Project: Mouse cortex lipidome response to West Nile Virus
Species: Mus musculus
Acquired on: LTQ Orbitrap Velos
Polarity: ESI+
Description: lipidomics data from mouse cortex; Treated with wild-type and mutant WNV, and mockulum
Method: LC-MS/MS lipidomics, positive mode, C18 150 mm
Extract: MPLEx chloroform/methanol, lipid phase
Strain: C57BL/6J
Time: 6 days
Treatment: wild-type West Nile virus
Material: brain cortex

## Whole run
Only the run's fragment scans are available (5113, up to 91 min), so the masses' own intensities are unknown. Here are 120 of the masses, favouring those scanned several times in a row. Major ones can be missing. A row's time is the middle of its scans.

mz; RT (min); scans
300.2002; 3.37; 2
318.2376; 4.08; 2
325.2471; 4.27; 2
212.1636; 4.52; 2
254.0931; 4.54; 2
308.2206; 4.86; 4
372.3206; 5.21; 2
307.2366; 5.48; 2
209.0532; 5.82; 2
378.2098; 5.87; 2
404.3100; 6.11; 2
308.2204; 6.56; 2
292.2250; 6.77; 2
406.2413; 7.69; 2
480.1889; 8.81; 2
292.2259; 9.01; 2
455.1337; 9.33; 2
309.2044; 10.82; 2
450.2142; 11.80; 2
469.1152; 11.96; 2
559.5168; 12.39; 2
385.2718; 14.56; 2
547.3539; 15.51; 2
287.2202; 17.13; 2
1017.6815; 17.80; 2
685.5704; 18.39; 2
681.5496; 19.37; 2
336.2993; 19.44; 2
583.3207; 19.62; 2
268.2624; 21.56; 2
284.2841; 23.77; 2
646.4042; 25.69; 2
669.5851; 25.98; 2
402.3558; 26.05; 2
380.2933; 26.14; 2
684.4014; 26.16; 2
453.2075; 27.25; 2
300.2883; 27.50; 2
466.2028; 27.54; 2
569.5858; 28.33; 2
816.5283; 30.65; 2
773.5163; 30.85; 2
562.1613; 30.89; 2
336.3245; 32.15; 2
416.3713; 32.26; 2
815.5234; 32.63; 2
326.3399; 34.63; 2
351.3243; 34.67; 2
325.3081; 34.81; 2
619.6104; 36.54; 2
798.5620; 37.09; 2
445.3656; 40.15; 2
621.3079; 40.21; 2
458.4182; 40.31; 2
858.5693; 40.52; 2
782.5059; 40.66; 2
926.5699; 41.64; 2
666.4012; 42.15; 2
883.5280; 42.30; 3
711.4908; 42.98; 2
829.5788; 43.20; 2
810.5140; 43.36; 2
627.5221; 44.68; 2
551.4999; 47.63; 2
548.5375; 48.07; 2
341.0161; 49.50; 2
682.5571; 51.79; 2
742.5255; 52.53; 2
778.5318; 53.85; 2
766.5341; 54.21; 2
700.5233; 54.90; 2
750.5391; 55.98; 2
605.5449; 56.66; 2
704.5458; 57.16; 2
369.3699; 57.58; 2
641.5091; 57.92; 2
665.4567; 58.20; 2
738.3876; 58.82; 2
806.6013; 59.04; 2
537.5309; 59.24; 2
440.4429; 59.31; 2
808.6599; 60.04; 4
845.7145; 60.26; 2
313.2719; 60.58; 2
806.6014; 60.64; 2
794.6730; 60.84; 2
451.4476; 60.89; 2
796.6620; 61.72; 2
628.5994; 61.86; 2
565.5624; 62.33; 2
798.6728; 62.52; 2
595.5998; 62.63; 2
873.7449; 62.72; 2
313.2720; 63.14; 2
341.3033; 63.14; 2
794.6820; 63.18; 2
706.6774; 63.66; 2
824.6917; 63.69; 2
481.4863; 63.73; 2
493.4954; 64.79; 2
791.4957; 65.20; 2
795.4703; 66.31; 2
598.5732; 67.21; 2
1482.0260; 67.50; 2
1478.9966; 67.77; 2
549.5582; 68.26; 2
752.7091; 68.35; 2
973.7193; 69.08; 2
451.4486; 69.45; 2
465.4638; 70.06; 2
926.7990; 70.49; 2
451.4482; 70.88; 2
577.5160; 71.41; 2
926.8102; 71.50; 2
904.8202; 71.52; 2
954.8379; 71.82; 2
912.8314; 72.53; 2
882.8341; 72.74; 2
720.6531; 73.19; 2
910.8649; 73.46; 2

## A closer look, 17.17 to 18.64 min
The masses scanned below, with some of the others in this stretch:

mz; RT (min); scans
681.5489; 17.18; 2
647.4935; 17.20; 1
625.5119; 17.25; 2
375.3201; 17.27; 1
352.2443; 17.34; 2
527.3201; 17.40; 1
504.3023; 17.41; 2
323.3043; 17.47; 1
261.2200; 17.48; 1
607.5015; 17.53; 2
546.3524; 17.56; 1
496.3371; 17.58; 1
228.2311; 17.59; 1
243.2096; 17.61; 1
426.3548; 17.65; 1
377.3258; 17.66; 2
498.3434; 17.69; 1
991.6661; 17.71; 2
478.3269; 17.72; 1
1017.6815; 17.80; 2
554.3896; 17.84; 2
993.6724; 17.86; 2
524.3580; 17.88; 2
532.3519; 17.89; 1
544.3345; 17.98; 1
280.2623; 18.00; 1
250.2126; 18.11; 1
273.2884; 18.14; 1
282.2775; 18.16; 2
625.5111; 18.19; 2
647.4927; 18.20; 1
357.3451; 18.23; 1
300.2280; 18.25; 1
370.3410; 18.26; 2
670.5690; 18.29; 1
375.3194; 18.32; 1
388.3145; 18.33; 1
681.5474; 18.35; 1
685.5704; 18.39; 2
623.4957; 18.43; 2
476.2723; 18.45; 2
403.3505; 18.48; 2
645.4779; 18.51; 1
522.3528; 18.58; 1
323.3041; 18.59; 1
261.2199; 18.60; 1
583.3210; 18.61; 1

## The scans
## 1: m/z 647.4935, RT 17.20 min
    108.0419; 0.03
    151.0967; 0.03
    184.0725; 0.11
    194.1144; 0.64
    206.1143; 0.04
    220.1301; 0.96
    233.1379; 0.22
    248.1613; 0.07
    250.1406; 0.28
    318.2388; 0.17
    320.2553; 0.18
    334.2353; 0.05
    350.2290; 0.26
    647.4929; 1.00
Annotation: Ion C36H68N2NaO6+, likely [M+Na]+ of C36H68N2O6; structure open. Confidence 0.77.
Fragment ions:
  194.1144 C9H17NNaO2+
  206.1143 C10H17NNaO2+
  220.1301 C11H19NNaO2+
  233.1379 C11H21O5+
  248.1613 C13H23NNaO2+
  250.1406 C12H21NNaO3+
  318.2388 C18H33NNaO2+
  320.2553 C18H35NNaO2+
  350.2290 C18H33NNaO4+
  647.4929 C36H68N2NaO6+ precursor

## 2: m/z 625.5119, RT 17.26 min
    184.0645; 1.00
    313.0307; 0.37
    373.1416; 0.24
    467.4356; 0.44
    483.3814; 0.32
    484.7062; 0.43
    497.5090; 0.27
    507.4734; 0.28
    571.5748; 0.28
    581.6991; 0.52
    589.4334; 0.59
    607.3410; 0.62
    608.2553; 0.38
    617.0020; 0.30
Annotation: Tentative composition C36H69N2O6+. Another ion of the same compound would help confirm this.

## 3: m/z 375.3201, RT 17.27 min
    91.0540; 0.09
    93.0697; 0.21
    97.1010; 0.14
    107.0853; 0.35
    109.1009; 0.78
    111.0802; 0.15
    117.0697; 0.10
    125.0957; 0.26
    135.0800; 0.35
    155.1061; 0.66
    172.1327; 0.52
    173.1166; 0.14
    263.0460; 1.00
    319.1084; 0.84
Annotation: Low-mass fragments fit 155.1061 C9H15O2+, 135.0800 C9H11O+, 125.0957 C8H13O+, 117.0697 C9H9+, 111.0802 C7H11O+, 109.1009 C8H13+, 107.0853 C8H11+, 97.1010 C7H13+, 93.0697 C7H9+, 91.0540 C7H7+. No formula scored well. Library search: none.

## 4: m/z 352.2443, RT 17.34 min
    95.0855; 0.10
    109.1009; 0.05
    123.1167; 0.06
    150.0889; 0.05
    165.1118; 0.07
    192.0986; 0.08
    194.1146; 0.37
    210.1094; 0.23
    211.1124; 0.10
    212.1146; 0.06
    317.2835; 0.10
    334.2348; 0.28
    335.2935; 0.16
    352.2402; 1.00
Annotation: Neutral losses: H2O to 334.2348. Low-mass fragments fit 123.1167 C9H15+, 109.1009 C8H13+, 95.0855 C7H11+. Tentative formulas, best first: C18H35NNaO4+ 0.15. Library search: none.

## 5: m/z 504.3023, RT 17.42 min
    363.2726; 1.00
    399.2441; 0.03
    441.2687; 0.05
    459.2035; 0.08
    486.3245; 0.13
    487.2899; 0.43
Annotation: Tentative composition C23H48NNaO7P+. A better scan would help confirm this.

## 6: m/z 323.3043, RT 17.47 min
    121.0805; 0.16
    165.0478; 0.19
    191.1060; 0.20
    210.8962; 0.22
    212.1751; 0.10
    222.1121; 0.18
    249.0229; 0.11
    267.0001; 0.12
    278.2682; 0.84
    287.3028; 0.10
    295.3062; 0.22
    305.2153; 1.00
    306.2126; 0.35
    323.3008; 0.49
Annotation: Tentative composition C20H39N2O+. A better scan would help confirm this. Much of the strong signal is not assigned to this ion.

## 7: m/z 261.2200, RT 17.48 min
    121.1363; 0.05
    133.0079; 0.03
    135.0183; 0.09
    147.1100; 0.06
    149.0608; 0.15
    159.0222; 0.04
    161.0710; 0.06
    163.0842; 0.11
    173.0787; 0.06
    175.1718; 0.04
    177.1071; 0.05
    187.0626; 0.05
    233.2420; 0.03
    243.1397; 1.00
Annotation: Composition C18H29O+; not identified further. A better scan would help confirm this. Much of the strong signal is not assigned to this ion.

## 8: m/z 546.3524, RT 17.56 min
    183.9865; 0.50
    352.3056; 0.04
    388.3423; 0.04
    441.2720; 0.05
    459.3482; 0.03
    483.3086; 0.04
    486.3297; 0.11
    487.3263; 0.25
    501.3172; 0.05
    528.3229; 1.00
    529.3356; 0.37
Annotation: Composition C28H53NO7P+; not identified further. A better scan would help confirm this.

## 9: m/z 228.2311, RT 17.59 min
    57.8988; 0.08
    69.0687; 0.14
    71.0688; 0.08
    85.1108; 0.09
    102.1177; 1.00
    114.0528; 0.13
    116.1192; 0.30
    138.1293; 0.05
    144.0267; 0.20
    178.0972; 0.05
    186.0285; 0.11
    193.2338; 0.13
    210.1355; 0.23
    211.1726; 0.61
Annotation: Tentative composition C14H30NO+. A better scan would help confirm this. Much of the strong signal is not assigned to this ion.

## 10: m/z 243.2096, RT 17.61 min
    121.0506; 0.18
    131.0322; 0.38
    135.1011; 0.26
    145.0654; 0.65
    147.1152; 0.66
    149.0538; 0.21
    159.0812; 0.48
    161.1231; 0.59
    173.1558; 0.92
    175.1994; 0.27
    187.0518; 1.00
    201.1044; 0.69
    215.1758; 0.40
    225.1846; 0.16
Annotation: Composition C18H27+; not identified further. A better scan would help confirm this. Much of the strong signal is not assigned to this ion.

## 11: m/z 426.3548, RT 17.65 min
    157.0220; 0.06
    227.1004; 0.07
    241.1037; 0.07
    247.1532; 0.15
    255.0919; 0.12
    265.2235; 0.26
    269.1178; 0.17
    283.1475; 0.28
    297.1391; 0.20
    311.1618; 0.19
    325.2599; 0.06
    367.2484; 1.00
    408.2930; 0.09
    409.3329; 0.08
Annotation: Tentative composition C25H48NO4+. A better scan would help confirm this.

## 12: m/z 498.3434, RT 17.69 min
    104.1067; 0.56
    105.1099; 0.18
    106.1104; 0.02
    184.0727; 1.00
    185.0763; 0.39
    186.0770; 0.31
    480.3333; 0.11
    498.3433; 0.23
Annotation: Tentative composition C24H51NO7P+. The selected precursor is its M+2 isotope peak. Confidence 0.84.

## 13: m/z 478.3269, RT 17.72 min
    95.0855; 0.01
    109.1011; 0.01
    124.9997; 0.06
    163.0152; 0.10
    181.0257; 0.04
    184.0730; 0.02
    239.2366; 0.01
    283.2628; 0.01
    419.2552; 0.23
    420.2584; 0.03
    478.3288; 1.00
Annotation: Likely the lipid LPC O-16:2 (C24H48NO6P, [M+H]+). Confidence 0.74.
Fragment ions:
  124.9997 C2H6O4P+
  163.0152 C5H8O4P+
  181.0257 C5H10O5P+
  184.0730 C5H15NO4P+
  239.2366 C16H31O+
  283.2628 C18H35O2+
  419.2552 C21H40O6P+ (C3H9N lost)
  478.3288 C24H49NO6P+ precursor

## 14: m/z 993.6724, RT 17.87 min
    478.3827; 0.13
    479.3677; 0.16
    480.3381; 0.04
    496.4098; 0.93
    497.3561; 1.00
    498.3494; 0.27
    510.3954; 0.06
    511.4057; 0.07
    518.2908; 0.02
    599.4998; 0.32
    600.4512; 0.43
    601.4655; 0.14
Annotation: Tentative composition C48H101N2O14P2+. The selected precursor is its M+2 isotope peak. Confidence 0.81.

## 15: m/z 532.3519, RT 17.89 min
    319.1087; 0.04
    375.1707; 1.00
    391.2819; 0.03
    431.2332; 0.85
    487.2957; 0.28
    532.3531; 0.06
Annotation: Level 4: C31H50NO4P | [M+H]+.
Fragment ions:
  375.1707 C21H28O4P+
  431.2332 C25H36O4P+
  487.2957 C29H44O4P+ (C2H7N lost)
  532.3531 C31H51NO4P+ precursor

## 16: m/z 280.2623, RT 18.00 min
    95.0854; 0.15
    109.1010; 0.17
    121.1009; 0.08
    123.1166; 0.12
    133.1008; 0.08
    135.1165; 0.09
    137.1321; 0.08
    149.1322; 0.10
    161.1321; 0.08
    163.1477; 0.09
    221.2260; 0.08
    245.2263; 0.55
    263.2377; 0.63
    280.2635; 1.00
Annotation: Composition C18H34NO+; not identified further. Confidence 0.92.
Fragment ions:
  95.0854 C7H11+
  109.1010 C8H13+
  121.1009 C9H13+
  123.1166 C9H15+
  133.1008 C10H13+
  135.1165 C10H15+
  137.1321 C10H17+
  149.1322 C11H17+
  163.1477 C12H19+
  221.2260 C16H29+ (C2H5NO lost)
  245.2263 C18H29+ (H2O + NH3 lost)
  280.2635 C18H34NO+ precursor

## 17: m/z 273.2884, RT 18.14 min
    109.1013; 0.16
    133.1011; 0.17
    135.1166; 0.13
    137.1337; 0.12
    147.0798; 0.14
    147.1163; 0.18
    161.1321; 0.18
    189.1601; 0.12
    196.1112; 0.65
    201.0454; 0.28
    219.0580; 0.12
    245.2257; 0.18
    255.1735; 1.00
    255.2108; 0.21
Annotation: No formula scored well. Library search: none.

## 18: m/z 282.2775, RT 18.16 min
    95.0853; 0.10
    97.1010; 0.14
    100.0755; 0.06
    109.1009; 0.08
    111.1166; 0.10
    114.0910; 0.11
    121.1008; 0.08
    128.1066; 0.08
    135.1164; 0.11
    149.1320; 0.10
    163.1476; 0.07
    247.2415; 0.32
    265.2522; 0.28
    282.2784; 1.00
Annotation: A weak lead: FA 18:1 amide, C18H35NO, [M+H]+. Confidence 0.61.
Fragment ions:
  95.0853 C7H11+
  97.1010 C7H13+
  100.0755 C5H10NO+
  109.1009 C8H13+
  111.1166 C8H15+
  114.0910 C6H12NO+
  121.1008 C9H13+
  128.1066 C7H14NO+
  135.1164 C10H15+
  149.1320 C11H17+
  247.2415 C18H31+ (H2O + NH3 lost)
  265.2522 C18H33O+ (NH3 lost)
  282.2784 C18H36NO+ precursor

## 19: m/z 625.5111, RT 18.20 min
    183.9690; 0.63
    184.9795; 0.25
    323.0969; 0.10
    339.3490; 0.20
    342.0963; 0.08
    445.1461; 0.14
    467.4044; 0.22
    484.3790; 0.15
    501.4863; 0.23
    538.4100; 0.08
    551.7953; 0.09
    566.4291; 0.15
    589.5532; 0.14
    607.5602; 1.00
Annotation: Tentative composition C36H69N2O6+. Another ion of the same compound would help confirm this.

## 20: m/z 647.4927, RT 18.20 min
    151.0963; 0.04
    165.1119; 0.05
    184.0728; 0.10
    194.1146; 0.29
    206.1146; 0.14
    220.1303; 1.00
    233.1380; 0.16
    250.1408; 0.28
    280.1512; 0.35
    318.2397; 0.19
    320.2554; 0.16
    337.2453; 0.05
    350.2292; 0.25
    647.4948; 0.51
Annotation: Ion C36H68N2NaO6+, likely [M+Na]+ of C36H68N2O6; structure open. Confidence 0.77.
Fragment ions:
  165.1119 C7H17O4+
  194.1146 C9H17NNaO2+
  206.1146 C10H17NNaO2+
  220.1303 C11H19NNaO2+
  233.1380 C11H21O5+
  250.1408 C12H21NNaO3+
  280.1512 C13H23NNaO4+
  318.2397 C18H33NNaO2+
  320.2554 C18H35NNaO2+
  337.2453 C17H34N2NaO3+
  350.2292 C18H33NNaO4+
  647.4948 C36H68N2NaO6+ precursor

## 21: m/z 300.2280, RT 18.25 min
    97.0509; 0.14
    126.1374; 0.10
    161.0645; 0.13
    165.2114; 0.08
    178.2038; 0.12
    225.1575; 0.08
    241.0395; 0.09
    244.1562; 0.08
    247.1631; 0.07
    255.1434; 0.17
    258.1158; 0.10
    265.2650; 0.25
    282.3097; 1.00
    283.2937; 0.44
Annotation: Composition C18H31NNaO+; not identified further. Another ion of the same compound would help confirm this.

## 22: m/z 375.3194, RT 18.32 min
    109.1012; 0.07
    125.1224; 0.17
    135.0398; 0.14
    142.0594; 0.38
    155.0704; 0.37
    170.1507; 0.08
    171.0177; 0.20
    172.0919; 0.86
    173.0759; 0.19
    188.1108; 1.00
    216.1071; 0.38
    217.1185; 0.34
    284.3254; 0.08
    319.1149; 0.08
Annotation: Low-mass fragments fit 155.0704 C8H11O3+, 109.1012 C8H13+. No formula scored well. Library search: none.

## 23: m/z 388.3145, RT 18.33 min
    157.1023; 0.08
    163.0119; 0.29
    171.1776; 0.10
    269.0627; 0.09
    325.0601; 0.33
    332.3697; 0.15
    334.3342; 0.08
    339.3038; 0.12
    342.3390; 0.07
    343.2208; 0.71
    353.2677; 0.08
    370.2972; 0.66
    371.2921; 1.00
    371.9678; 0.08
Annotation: Tentative composition C20H42N3O4+. A better scan would help confirm this.

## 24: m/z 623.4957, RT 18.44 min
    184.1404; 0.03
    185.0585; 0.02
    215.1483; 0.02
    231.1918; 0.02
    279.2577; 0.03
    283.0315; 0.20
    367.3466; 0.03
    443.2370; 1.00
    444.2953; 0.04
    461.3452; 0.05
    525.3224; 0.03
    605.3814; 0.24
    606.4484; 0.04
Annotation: Tentative composition C36H67N2O6+. Another ion of the same compound would help confirm this. Much of the strong signal is not assigned to this ion.

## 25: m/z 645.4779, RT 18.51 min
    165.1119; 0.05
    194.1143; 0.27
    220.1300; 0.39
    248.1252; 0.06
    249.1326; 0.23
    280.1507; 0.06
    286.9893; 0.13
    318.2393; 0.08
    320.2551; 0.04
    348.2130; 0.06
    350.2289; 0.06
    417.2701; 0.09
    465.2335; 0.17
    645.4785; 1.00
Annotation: Ion C36H66N2NaO6+, likely [M+Na]+ of C36H66N2O6; structure open. Confidence 0.77.
Fragment ions:
  165.1119 C7H17O4+
  194.1143 C9H17NNaO2+
  220.1300 C11H19NNaO2+
  248.1252 C12H19NNaO3+
  249.1326 C11H21O6+
  280.1507 C13H23NNaO4+
  318.2393 C18H33NNaO2+
  320.2551 C18H35NNaO2+
  348.2130 C18H31NNaO4+
  350.2289 C18H33NNaO4+
  417.2701 C22H38N2NaO4+
  645.4785 C36H66N2NaO6+ precursor

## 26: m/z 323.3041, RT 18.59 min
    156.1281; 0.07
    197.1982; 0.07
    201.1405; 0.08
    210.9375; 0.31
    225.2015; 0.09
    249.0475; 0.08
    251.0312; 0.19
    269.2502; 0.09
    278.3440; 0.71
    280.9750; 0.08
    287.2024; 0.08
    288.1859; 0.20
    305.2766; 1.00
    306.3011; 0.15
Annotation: Tentative composition C20H39N2O+. Another ion of the same compound would help confirm this. Much of the strong signal is not assigned to this ion.

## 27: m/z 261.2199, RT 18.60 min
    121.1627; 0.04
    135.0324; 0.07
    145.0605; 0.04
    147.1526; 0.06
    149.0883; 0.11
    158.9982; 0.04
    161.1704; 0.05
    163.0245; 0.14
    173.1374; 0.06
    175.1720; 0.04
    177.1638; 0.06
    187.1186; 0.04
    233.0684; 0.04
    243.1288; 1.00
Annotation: Composition C18H29O+; not identified further. A better scan would help confirm this. Much of the strong signal is not assigned to this ion.

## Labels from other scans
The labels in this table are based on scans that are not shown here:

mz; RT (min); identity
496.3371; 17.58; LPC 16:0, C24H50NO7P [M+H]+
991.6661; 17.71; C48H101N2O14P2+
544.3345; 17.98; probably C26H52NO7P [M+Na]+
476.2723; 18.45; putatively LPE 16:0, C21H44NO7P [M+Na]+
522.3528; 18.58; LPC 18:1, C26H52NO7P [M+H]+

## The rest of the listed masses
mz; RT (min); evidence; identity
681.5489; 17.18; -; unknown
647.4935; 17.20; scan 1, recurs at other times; probably C36H68N2O6 [M+Na]+ (perhaps background, or a peak's tail)
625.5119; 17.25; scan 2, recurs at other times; tentatively C36H69N2O6+ (perhaps background, or a peak's tail)
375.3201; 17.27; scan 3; unknown
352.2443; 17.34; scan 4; unknown
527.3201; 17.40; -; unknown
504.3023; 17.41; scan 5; tentatively C23H48NNaO7P+
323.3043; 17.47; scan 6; tentatively C20H39N2O+ (the spectrum may be mixed)
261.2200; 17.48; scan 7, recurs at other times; probably C18H29O+ (the spectrum may be mixed) (perhaps background, or a peak's tail)
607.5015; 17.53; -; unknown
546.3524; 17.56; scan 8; probably C28H53NO7P+
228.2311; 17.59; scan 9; tentatively C14H30NO+ (the spectrum may be mixed)
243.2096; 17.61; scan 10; probably C18H27+ (the spectrum may be mixed)
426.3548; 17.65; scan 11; tentatively C25H48NO4+
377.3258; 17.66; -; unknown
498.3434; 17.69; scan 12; perhaps an isotope peak of C24H51NO7P+
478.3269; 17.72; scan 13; likely LPC O-16:2, C24H48NO6P [M+H]+
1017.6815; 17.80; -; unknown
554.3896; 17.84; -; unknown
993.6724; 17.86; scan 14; perhaps an isotope peak of C48H101N2O14P2+
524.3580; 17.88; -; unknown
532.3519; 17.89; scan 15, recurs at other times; probably C31H50NO4P [M+H]+ (perhaps background, or a peak's tail)
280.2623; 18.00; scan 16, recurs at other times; C18H34NO+ (perhaps background, or a peak's tail)
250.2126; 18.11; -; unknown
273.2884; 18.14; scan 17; unknown
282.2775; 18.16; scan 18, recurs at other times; tentatively FA 18:1 amide, C18H35NO [M+H]+, usually a lab contaminant (perhaps background, or a peak's tail)
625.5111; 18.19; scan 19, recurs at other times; tentatively C36H69N2O6+ (perhaps background, or a peak's tail)
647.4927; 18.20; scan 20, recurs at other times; probably C36H68N2O6 [M+Na]+ (perhaps background, or a peak's tail)
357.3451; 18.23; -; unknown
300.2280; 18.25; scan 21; probably C18H31NNaO+
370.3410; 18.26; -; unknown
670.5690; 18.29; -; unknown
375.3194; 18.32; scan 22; unknown
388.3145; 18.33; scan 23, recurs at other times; tentatively C20H42N3O4+ (perhaps background, or a peak's tail)
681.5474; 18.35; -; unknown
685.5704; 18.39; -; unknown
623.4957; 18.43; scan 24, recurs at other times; tentatively C36H67N2O6+ (the spectrum may be mixed) (perhaps background, or a peak's tail)
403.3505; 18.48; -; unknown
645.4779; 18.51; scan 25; probably C36H66N2O6 [M+Na]+
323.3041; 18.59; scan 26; tentatively C20H39N2O+ (the spectrum may be mixed)
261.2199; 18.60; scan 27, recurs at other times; probably C18H29O+ (the spectrum may be mixed) (perhaps background, or a peak's tail)
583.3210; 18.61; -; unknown